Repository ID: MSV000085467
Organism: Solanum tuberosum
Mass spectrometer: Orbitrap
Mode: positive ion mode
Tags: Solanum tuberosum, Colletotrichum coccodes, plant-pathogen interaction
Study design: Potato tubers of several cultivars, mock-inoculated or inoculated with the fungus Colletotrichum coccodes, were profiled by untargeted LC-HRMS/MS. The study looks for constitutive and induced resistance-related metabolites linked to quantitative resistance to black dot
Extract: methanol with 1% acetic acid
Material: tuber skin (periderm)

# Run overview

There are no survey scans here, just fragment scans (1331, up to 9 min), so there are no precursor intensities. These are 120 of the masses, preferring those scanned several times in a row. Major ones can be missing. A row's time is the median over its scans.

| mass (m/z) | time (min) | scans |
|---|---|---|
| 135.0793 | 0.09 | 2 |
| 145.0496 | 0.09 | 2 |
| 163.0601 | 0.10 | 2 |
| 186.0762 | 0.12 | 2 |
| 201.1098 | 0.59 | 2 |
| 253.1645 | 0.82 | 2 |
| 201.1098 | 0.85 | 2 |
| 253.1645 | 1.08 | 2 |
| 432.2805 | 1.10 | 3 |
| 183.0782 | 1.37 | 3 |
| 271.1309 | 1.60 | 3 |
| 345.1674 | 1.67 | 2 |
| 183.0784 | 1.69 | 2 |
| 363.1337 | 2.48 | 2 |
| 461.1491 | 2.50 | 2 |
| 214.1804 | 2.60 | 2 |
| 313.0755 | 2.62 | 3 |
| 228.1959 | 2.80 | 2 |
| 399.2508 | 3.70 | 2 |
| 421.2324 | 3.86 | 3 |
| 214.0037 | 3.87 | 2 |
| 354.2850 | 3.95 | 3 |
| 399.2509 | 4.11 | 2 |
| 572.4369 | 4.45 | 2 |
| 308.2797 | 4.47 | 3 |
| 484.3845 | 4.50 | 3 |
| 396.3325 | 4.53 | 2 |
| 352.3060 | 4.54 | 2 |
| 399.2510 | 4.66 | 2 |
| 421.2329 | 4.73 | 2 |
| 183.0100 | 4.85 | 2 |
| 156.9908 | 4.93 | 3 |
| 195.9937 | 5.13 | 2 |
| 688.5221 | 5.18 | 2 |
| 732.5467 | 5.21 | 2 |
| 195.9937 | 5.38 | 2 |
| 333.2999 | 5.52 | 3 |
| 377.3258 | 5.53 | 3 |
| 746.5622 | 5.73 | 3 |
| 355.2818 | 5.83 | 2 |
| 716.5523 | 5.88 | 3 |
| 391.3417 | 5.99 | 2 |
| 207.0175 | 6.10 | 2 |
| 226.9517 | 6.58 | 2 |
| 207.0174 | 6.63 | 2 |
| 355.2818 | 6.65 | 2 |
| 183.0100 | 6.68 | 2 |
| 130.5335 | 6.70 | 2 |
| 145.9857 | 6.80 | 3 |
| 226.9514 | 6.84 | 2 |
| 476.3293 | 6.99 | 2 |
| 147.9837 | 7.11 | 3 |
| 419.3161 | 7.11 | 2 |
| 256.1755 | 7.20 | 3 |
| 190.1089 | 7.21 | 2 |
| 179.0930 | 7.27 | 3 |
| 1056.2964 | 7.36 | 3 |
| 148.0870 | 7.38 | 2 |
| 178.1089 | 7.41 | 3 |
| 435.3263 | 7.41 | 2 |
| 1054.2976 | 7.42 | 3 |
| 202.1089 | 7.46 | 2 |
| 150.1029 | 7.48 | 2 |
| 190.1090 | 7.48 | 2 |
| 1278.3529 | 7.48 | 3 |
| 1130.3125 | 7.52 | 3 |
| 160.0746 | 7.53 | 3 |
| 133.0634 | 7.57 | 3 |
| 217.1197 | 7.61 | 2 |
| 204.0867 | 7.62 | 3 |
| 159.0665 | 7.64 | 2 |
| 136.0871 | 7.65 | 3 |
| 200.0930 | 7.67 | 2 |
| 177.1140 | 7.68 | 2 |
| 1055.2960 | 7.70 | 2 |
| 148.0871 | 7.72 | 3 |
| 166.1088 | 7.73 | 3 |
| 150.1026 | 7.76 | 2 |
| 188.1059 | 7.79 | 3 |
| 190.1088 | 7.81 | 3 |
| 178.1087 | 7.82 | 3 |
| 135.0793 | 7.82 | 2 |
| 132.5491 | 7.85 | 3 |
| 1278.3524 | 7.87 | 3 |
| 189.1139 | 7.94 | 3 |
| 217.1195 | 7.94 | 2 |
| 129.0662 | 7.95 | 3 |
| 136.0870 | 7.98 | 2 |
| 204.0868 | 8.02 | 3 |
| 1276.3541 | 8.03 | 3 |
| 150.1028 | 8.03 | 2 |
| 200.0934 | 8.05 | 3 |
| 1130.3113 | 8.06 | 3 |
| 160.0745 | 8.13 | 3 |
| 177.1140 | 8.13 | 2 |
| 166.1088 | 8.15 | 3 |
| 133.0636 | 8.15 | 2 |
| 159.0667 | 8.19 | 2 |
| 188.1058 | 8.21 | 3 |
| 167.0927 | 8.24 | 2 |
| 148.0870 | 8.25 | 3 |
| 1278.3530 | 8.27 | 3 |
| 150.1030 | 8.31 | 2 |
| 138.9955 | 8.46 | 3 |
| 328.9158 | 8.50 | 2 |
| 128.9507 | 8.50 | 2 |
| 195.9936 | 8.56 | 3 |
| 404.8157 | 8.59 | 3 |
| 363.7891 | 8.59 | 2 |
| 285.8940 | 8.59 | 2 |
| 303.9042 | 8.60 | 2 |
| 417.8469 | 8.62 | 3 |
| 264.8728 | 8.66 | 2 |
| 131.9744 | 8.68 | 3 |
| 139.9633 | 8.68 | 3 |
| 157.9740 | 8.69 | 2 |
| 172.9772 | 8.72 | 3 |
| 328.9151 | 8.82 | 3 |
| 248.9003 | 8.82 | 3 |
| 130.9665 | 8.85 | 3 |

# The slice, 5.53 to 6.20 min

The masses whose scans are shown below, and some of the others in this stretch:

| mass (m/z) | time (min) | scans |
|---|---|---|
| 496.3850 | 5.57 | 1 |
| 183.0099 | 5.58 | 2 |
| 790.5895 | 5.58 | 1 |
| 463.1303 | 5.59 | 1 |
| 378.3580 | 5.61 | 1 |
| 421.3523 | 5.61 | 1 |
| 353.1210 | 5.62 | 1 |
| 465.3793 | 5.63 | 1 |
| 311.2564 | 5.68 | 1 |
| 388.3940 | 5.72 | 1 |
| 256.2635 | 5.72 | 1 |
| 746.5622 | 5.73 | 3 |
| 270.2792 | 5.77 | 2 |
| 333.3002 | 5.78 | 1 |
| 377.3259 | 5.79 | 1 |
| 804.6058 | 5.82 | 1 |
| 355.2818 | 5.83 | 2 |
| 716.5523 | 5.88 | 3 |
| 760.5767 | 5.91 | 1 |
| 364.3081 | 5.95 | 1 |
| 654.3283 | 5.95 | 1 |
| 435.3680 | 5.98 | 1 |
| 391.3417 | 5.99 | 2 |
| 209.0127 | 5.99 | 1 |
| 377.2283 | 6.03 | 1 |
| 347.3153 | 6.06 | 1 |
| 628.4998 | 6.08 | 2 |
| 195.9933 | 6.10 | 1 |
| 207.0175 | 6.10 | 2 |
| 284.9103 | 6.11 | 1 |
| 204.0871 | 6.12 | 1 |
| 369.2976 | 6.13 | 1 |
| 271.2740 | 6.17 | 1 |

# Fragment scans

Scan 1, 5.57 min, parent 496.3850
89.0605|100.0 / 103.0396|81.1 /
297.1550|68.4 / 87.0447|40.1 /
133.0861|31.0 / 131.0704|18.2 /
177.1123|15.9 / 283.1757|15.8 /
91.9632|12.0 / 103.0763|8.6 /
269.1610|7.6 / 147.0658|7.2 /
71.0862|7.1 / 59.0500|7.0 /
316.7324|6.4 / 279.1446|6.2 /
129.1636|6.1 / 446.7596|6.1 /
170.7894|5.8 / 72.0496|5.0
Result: Likely formula C25H50O8 ([M+NH4]+, ion C25H54NO8+). (p = 0.93). Class: Carboxylic acids and derivatives.
Ranked candidates for C25H50O8 [M+NH4]+:
  CCCCCCCCCCCCCOCCOCCOCCOCCOCCOCC(=O)O, p=0.07
  CCCCCCCCCCCCCOC(=O)COCCOCCOCCOCCOCCO (in silico), p=0.03
  none of these, p=0.90

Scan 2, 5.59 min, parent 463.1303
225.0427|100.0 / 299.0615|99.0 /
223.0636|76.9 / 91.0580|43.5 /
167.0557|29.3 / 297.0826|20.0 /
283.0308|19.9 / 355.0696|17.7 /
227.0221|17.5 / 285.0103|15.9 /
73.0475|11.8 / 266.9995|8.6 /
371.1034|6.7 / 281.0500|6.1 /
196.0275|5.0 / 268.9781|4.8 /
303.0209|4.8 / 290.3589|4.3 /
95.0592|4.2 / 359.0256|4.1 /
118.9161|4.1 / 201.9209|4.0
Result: Reads as siloxane background ion. (p = 0.92)

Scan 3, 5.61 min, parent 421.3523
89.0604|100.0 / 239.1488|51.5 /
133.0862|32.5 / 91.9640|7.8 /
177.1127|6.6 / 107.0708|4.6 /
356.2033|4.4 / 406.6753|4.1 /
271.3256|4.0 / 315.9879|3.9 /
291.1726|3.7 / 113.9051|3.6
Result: Likely formula C23H48O6 ([M+H]+, ion C23H49O6+). (p = 0.97). Class: Organooxygen compounds.
Ranked candidates for C23H48O6 [M+H]+:
  2-[2-[2-[2-(2-tridecoxyethoxy)ethoxy]ethoxy]ethoxy]ethanol, CCCCCCCCCCCCCOCCOCCOCCOCCOCCO, p=0.16
  CCCCCCCCCCCC(C)OCCOCCOCCOCCOCCO (in silico), p=0.08
  none of these, p=0.76

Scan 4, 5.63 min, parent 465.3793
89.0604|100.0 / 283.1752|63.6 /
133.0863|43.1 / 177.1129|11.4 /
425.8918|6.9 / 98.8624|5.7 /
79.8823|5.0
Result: Likely formula C25H52O7 ([M+H]+, ion C25H53O7+). (p = 0.98). Class: Organooxygen compounds.
Ranked candidates for C25H52O7 [M+H]+:
  CCCCCCCCCCCCCOCCOCCOCCOCCOCCOCCO, p=0.18
  CCCCCCCCCCCC(C)OCCOCCOCCOCCOCCOCCO (in silico), p=0.09
  none of these, p=0.73

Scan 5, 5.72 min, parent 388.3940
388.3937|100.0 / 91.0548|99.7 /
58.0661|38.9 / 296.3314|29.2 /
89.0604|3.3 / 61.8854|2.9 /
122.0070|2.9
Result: [M]+ of C27H50N: N-Benzyldimethylstearyl ammonium, CCCCCCCCCCCCCCCCCC[N+](C)(C)Cc1ccccc1, or an isomer much like it. (p = 0.97) Class: Benzene and substituted derivatives.

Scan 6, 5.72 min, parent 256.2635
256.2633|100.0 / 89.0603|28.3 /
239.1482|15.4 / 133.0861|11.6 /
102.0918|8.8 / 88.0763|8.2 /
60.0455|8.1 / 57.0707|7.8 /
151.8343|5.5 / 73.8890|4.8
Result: Ion formula C16H34NO+; adduct and structure open.

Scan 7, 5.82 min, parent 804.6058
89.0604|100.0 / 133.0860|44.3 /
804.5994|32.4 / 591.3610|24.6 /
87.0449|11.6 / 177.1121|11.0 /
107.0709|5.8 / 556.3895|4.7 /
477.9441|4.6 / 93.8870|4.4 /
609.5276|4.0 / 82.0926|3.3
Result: Fragment formulas: 591.3610 C26H55O14+, 133.0860 C6H13O3+, 89.0604 C4H9O2+, 87.0449 C4H7O2+. Best ion formula, uncertain: C40H86NO14+. (p = 0.50). Class: Organooxygen compounds.
Ranked candidates for C40H82O14 [M+NH4]+:
  CCCCCCCCCCCCCCOCCOCCOCCOCCOCCOCCOCCOCCOCCOCCOCCOCCOCCO, p=0.42
  none of these, p=0.58

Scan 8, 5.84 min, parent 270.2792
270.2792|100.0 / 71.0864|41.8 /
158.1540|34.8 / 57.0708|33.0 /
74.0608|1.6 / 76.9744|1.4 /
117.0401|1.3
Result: Likely formula C17H35NO ([M+H]+, ion C17H36NO+). (p = 0.97).
Ranked candidates for C17H35NO [M+H]+:
  N,N-bis(2-ethylhexyl)formamide, CCCCC(CC)CN(C=O)CC(CC)CCCC, p=0.28
  N,N-dioctylformamide, CCCCCCCCN(C=O)CCCCCCCC, p=0.06
  N-octylnonanamide, CCCCCCCCNC(=O)CCCCCCCC, p=0.04
  none of these, p=0.62

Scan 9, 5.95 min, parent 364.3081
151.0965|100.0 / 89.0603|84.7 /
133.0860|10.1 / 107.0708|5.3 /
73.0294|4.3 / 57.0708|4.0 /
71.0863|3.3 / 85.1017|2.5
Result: Fragments with one fitting formula: 133.0860 C6H13O3+, 107.0708 C4H11O3+, 89.0603 C4H9O2+.

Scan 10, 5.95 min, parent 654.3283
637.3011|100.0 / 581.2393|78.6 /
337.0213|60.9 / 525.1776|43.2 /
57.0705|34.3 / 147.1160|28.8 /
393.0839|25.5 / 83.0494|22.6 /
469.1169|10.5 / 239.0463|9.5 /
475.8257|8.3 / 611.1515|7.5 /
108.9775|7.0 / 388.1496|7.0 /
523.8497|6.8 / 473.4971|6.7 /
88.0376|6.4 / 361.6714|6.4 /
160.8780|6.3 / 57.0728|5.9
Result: Fragments with one fitting formula: 83.0494 C5H7O+, 57.0705 C4H9+. Ranked ion formulas (unconfirmed): C28H52N3O12S+ 0.09.

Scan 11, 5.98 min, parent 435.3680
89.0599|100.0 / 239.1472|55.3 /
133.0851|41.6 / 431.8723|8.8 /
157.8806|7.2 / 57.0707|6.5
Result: Best ion formula, uncertain: C24H51O6+. Another ion of the same compound would help confirm this. (p = 0.86)

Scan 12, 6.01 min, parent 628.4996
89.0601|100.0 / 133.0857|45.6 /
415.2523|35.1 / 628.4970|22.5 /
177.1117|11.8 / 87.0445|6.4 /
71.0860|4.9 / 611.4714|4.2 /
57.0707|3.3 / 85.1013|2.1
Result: Likely formula C32H66O10 ([M+NH4]+, ion C32H70NO10+). (p = 0.94). Class: Organooxygen compounds.
Ranked candidates for C32H66O10 [M+NH4]+:
  CCCCCCCCCCCCCCOCCOCCOCCOCCOCCOCCOCCOCCOCCO, p=0.50
  none of these, p=0.50

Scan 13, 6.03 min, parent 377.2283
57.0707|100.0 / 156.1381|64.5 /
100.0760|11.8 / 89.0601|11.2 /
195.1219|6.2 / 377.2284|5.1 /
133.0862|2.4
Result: Fragments with one fitting formula: 100.0760 C5H10NO+, 89.0601 C4H9O2+, 57.0707 C4H9+.

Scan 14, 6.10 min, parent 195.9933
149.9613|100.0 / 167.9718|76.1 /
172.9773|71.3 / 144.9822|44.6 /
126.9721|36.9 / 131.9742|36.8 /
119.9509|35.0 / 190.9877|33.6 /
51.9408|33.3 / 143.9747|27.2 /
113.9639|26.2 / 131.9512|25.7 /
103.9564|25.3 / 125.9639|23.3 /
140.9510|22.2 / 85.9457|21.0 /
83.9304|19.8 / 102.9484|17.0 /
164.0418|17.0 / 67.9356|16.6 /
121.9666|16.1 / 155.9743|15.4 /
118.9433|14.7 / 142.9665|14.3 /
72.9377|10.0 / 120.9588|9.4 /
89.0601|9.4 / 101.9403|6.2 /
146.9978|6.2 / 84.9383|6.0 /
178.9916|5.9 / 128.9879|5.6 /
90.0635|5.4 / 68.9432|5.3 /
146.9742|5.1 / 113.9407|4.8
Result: Reads as inorganic or metal-containing ion. (p = 0.80)

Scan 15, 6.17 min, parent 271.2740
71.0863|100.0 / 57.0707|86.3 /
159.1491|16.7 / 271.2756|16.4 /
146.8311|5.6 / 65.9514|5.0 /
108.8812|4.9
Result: Assigned product ions: 159.1491 C8H19N2O+, 71.0863 C5H11+, 57.0707 C4H9+. Likely formula C16H34N2O ([M+H]+, ion C16H35N2O+). (p = 0.94). Class: Organonitrogen compounds.
Ranked candidates for C16H34N2O [M+H]+:
  N,N-dioctylnitrous amide, CCCCCCCCN(CCCCCCCC)N=O, p=0.39
  N,N-bis(2-ethylhexyl)nitrous amide, CCCCC(CC)CN(CC(CC)CCCC)N=O, p=0.11
  none of these, p=0.50

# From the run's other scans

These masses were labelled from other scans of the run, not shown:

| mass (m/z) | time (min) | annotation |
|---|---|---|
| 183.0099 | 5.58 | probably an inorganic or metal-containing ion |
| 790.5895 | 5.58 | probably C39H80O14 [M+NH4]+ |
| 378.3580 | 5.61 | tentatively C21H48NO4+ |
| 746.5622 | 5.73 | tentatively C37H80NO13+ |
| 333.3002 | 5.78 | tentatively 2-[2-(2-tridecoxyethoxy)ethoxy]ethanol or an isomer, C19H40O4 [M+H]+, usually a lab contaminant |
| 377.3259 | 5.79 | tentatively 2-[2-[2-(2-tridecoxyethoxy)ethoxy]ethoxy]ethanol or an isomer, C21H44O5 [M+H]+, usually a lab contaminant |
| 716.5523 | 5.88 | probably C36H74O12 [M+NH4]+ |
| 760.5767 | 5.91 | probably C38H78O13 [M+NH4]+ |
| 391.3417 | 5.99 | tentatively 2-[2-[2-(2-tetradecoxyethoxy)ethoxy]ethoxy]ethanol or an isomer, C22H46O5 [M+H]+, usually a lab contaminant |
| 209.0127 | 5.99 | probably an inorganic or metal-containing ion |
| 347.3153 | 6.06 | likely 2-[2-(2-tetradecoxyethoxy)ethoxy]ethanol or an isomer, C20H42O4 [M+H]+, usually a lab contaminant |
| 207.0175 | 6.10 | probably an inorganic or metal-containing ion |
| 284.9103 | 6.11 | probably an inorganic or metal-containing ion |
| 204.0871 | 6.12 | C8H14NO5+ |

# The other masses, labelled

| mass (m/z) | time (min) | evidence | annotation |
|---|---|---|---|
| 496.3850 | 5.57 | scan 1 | probably C25H50O8 [M+NH4]+ |
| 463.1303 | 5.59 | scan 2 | probably a siloxane background ion |
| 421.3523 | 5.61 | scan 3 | probably C23H48O6 [M+H]+ |
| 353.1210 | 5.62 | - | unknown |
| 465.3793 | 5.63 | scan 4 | probably C25H52O7 [M+H]+ |
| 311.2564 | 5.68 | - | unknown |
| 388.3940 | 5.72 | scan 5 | N-Benzyldimethylstearyl ammonium or an isomer, C27H50N [M]+, usually a lab contaminant |
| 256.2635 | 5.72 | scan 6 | probably C16H34NO+ |
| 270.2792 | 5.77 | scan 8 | probably C17H35NO [M+H]+ |
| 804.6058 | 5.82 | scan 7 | tentatively C40H86NO14+ |
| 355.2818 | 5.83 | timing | probably [M+Na]+ of the molecule that gives 333.3002 (tentatively 2-[2-(2-tridecoxyethoxy)ethoxy]ethanol or an isomer), usually a lab contaminant |
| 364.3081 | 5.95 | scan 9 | unknown |
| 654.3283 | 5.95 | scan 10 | unknown |
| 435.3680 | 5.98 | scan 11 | tentatively C24H51O6+ |
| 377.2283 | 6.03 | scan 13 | unknown |
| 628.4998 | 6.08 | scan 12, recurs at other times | probably C32H66O10 [M+NH4]+ (perhaps background, or a peak's tail) |
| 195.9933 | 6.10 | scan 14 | probably an inorganic or metal-containing ion |
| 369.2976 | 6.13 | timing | probably [M+Na]+ of the molecule that gives 347.3153 (likely 2-[2-(2-tetradecoxyethoxy)ethoxy]ethanol or an isomer), usually a lab contaminant |
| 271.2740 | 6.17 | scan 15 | probably C16H34N2O [M+H]+ |

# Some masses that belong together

- At 5.78 min, 2 masses probably come from one molecule, tentatively 2-[2-(2-tridecoxyethoxy)ethoxy]ethanol or an isomer (C19H40O4), usually a lab contaminant: 333.3002 [M+H]+ and 355.2818 [M+Na]+.
- At 6.06 min, 2 masses probably come from one molecule, likely 2-[2-(2-tetradecoxyethoxy)ethoxy]ethanol or an isomer (C20H42O4), usually a lab contaminant: 347.3153 [M+H]+ and 369.2976 [M+Na]+.